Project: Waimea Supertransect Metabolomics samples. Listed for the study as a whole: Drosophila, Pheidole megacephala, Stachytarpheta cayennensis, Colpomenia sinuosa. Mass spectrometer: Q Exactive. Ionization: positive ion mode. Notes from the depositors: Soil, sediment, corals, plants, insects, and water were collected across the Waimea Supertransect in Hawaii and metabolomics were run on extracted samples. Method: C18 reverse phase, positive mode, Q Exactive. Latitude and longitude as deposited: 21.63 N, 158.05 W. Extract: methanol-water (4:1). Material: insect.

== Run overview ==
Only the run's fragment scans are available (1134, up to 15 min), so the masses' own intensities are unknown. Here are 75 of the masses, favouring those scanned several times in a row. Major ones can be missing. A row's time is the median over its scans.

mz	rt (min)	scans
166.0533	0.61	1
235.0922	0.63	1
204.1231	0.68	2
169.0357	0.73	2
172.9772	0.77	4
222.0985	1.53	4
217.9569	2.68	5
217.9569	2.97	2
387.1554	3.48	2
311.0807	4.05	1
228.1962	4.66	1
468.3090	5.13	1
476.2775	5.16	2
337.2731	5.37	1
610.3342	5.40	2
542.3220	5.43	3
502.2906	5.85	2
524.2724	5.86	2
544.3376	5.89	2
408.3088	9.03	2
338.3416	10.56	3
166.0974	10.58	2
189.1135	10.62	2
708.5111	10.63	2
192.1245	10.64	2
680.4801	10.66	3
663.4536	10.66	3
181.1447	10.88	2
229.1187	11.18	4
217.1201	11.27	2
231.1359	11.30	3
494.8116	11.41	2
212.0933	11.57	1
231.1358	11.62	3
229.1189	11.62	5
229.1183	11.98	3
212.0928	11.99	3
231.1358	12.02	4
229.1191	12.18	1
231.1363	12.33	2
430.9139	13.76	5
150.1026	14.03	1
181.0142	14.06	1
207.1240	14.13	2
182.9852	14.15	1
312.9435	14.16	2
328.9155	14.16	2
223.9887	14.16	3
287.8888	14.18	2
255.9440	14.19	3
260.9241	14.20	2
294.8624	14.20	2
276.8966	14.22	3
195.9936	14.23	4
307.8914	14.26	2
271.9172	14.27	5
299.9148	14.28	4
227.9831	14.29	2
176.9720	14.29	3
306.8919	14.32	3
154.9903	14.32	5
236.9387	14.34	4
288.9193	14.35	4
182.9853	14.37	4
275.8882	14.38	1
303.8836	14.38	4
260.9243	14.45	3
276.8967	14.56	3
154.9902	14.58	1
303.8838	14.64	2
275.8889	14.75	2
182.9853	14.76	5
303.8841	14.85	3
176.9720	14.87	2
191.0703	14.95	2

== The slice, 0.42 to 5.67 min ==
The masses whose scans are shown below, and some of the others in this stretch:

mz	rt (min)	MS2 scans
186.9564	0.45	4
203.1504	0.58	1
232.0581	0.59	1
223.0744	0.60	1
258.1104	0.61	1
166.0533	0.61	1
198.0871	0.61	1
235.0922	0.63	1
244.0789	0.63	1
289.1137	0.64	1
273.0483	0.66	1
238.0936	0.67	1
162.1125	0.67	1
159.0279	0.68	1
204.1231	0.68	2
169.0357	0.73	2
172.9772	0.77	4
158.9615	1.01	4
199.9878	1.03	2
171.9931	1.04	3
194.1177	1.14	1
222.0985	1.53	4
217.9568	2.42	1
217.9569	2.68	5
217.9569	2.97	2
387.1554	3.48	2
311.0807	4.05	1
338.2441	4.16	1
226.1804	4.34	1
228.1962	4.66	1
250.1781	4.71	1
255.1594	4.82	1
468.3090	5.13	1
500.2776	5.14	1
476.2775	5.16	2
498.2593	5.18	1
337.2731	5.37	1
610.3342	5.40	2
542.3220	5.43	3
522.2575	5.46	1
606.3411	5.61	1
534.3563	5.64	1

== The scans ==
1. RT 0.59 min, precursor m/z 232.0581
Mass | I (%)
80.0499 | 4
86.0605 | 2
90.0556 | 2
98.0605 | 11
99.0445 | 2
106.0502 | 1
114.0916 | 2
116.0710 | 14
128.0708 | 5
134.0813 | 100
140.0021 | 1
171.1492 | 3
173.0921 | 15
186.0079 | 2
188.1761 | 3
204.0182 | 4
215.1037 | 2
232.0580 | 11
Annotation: Likely formula C5H14NO7P ([M+H]+, ion C5H15NO7P+). Class: Organic phosphoric acids and derivatives.
Possible structures for C5H14NO7P [M+H]+ (probability): NC(CO)C(O)C(O)COP(=O)(O)O, p=0.10; NCC(O)C(O)C(O)COP(=O)(O)O, p=0.05; none of these, p=0.85
Assigned peaks: 232.0580: C5H15NO7P+ precursor; 134.0813: C5H12NO3+ (loss of H3PO4); 116.0710: C5H10NO2+; 98.0605: C5H8NO+

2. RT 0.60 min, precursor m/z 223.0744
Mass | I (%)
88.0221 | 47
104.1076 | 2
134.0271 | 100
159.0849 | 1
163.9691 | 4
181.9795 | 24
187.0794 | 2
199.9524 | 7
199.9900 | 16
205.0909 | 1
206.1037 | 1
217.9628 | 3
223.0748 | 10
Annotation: Ranked ion formulas (unconfirmed): C7H15N2O4S+, score 0.23.

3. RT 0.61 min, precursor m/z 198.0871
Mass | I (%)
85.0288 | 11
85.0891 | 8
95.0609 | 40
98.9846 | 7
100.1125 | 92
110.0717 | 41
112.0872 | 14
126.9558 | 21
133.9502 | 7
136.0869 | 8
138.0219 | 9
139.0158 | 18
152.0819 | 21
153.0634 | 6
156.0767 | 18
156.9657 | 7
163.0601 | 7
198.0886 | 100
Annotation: Likely formula C8H11N3O3 ([M+H]+, ion C8H12N3O3+). Class: Carboxylic acids and derivatives.
Possible structures for C8H11N3O3 [M+H]+ (probability): N-Acetylhistidine, CC(=O)NC(Cc1cnc[nH]1)C(=O)O, p=0.28; none of these, p=0.72
Assigned peaks: 198.0886: C8H12N3O3+ precursor; 156.0767: C6H10N3O2+ (loss of C2H2O); 152.0819: C7H10N3O+ (loss of CH2O2); 136.0869: C7H10N3+ (loss of CH2O3); 112.0872: C5H10N3+ (loss of C3H2O3); 110.0717: C5H8N3+ (loss of C3H4O3); 95.0609: C5H7N2+; 85.0288: C4H5O2+

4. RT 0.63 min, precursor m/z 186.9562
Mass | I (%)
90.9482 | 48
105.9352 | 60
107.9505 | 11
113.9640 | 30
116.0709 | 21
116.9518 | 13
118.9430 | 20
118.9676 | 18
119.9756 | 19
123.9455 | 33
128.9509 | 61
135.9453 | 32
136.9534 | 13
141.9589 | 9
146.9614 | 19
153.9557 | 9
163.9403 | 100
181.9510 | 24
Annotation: Reads as inorganic or metal-containing ion.

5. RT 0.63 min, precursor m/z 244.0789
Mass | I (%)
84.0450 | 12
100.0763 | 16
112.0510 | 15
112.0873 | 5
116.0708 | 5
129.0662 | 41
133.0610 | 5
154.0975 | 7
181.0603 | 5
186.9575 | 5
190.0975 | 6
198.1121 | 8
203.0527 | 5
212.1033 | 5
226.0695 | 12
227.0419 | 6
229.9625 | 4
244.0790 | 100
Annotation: Ion formula C8H15NNaO6+; adduct and structure open. This scan alone may not settle the call.

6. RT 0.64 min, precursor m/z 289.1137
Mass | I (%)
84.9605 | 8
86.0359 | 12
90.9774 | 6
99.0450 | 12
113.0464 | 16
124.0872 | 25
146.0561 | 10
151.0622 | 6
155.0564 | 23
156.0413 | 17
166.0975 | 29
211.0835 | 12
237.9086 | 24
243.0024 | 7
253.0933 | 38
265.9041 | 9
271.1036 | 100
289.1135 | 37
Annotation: Mass differences fit H2O to 271.1036, 2 H2O to 253.0933. Fragments with one fitting formula: 151.0622 C6H7N4O+, 124.0872 C6H10N3+.

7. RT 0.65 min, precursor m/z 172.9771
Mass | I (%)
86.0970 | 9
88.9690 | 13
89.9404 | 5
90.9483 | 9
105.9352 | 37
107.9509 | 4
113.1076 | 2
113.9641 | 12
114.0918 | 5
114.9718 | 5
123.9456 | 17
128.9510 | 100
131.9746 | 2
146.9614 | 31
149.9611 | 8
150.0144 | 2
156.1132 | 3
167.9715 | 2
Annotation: Reads as inorganic or metal-containing ion.

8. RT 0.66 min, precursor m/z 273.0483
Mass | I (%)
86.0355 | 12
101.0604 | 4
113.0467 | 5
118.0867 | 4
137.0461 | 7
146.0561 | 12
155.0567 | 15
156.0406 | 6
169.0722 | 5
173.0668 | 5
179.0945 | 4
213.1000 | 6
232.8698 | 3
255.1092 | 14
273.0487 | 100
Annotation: Ion formula C8H14KN2O6+; adduct and structure open. This ion alone may not settle the call.

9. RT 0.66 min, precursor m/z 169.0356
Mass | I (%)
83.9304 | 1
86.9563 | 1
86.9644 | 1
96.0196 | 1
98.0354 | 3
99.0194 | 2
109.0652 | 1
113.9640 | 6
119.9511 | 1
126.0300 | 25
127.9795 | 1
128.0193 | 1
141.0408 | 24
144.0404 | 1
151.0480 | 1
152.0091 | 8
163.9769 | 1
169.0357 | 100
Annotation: [M+H]+ of C5H4N4O3, probably Uric acid, O=c1[nH]c(=O)c2[nH]c(O)nc2[nH]1. Class: Imidazopyrimidines.
Possible structures for C5H4N4O3 [M+H]+ (probability): Uric acid, O=c1[nH]c(=O)c2[nH]c(O)nc2[nH]1, p=0.87; 2,4-dihydro-1H-pyrazolo[4,3-d]pyrimidine-3,5,7-trione, O=c1[nH]c(=O)c2[nH][nH]c(=O)c2[nH]1, p=0.04; none of these, p=0.09
Assigned peaks: 169.0357: C5H5N4O3+ precursor; 141.0408: C4H5N4O2+ (loss of CO); 126.0300: C4H4N3O2+ (loss of HNCO); 99.0194: C3H3N2O2+ (loss of C2H2N2O); 98.0354: C3H4N3O+ (loss of C2HNO2); 96.0196: C3H2N3O+ (loss of C2H3NO2)

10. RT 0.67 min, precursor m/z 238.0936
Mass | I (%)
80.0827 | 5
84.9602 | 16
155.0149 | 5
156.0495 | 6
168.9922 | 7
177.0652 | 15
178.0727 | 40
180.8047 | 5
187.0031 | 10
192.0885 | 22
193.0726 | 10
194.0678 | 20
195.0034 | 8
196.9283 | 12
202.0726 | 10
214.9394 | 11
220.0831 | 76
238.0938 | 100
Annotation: Tentatively Biopterin, CC(O)C(O)c1cnc2[nH]c(=N)nc(O)c2n1 (C9H11N5O3, [M+H]+). Class: Pteridines and derivatives.
Possible structures for C9H11N5O3 [M+H]+ (probability): Biopterin, CC(O)C(O)c1cnc2[nH]c(=N)nc(O)c2n1, p=0.60; 7-[(1R,2S)-1,2-dihydroxypropyl]-2-imino-4aH-pteridin-4-one, CC(O)C(O)C1=NC2=NC(=N)NC(=O)C2N=C1, p=0.15; none of these, p=0.25
Assigned peaks: 238.0938: C9H12N5O3+ precursor; 220.0831: C9H10N5O2+ (loss of H2O); 202.0726: C9H8N5O+ (loss of 2 H2O); 194.0678: C7H8N5O2+ (loss of C2H4O); 193.0726: C8H9N4O2+ (loss of CH3NO); 192.0885: C8H10N5O+ (loss of CH2O2); 178.0727: C7H8N5O+ (loss of C2H4O2); 177.0652: C7H7N5O+•

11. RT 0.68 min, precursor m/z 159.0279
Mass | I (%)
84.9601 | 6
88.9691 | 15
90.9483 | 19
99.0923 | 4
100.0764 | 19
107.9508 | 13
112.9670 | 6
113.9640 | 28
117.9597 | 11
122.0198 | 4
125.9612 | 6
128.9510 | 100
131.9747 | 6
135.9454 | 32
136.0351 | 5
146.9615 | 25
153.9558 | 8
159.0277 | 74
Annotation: Reads as inorganic or metal-containing ion.

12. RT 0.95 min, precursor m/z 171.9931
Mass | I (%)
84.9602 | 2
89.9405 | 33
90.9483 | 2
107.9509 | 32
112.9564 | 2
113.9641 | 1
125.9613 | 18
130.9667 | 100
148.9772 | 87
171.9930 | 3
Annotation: Reads as inorganic or metal-containing ion.

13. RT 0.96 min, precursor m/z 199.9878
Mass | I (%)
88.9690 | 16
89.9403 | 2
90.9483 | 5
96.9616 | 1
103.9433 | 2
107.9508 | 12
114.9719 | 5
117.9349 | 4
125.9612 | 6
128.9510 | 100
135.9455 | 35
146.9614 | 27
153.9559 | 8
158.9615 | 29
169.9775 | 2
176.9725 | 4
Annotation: Reads as inorganic or metal-containing ion.

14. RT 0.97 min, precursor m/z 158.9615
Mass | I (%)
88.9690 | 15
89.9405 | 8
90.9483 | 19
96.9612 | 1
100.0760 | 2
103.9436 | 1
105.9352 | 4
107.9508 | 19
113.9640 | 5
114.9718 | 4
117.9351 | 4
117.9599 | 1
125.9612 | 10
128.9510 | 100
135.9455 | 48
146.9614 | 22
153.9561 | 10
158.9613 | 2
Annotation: Reads as salt cluster ion.

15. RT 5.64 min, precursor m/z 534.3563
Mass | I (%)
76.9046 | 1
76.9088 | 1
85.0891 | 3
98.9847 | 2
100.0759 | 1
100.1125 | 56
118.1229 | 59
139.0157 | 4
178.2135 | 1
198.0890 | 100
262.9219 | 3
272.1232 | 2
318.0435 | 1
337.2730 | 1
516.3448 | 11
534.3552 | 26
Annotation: Probably LPC 19:2, C27H52NO7P, as [M+H]+.
Assigned peaks: 534.3552: C27H53NO7P+ precursor; 198.0890: C6H17NO4P+; 118.1229: C6H16NO+; 100.1125: C6H14N+

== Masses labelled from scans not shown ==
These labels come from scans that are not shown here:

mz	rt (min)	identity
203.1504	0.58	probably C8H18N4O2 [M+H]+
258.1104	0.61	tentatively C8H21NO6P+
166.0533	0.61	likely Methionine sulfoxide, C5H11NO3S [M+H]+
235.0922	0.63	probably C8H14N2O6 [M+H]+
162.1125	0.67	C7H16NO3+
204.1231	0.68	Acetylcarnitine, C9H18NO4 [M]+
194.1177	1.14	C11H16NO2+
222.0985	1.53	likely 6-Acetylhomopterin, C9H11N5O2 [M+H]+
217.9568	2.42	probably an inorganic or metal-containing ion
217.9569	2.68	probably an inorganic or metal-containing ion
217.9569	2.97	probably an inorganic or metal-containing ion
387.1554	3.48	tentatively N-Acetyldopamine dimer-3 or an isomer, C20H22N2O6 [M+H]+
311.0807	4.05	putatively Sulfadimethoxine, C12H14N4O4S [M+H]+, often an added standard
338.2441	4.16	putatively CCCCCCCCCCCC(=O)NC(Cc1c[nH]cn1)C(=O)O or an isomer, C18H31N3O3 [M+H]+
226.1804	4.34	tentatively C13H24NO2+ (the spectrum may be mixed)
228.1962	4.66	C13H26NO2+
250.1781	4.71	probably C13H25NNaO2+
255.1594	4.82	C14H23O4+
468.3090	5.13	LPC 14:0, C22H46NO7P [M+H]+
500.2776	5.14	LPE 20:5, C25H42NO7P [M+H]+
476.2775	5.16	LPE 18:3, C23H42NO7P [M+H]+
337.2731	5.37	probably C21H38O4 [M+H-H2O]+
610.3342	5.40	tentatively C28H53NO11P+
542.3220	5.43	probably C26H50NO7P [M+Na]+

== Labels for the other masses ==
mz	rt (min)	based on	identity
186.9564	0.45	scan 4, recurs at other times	probably an inorganic or metal-containing ion (perhaps background, or a peak's tail)
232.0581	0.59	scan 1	probably C5H14NO7P [M+H]+
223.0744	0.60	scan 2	unknown
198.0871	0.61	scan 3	probably C8H11N3O3 [M+H]+
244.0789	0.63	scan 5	probably C8H15NNaO6+
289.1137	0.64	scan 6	unknown
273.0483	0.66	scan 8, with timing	probably [M+K]+ of the molecule that gives 235.0922 (C8H14N2O6)
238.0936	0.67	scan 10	tentatively Biopterin, C9H11N5O3 [M+H]+
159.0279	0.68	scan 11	probably an inorganic or metal-containing ion
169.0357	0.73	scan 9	likely Uric acid, C5H4N4O3 [M+H]+
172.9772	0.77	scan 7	probably an inorganic or metal-containing ion
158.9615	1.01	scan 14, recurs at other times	probably a salt cluster ion (perhaps background, or a peak's tail)
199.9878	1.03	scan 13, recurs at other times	probably an inorganic or metal-containing ion (perhaps background, or a peak's tail)
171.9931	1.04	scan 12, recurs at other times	probably an inorganic or metal-containing ion (perhaps background, or a peak's tail)
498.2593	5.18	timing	probably [M+Na]+ of the molecule that gives 476.2775 (LPE 18:3)
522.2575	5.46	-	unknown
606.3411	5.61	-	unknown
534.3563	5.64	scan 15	likely LPC 19:2, C27H52NO7P [M+H]+

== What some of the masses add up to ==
- At 0.63 min, 2 masses probably come from one molecule, C8H14N2O6: 235.0922 [M+H]+ and 273.0483 [M+K]+.
- At 5.16 min, 2 masses probably come from one molecule, LPE 18:3 (C23H42NO7P): 476.2775 [M+H]+ and 498.2593 [M+Na]+.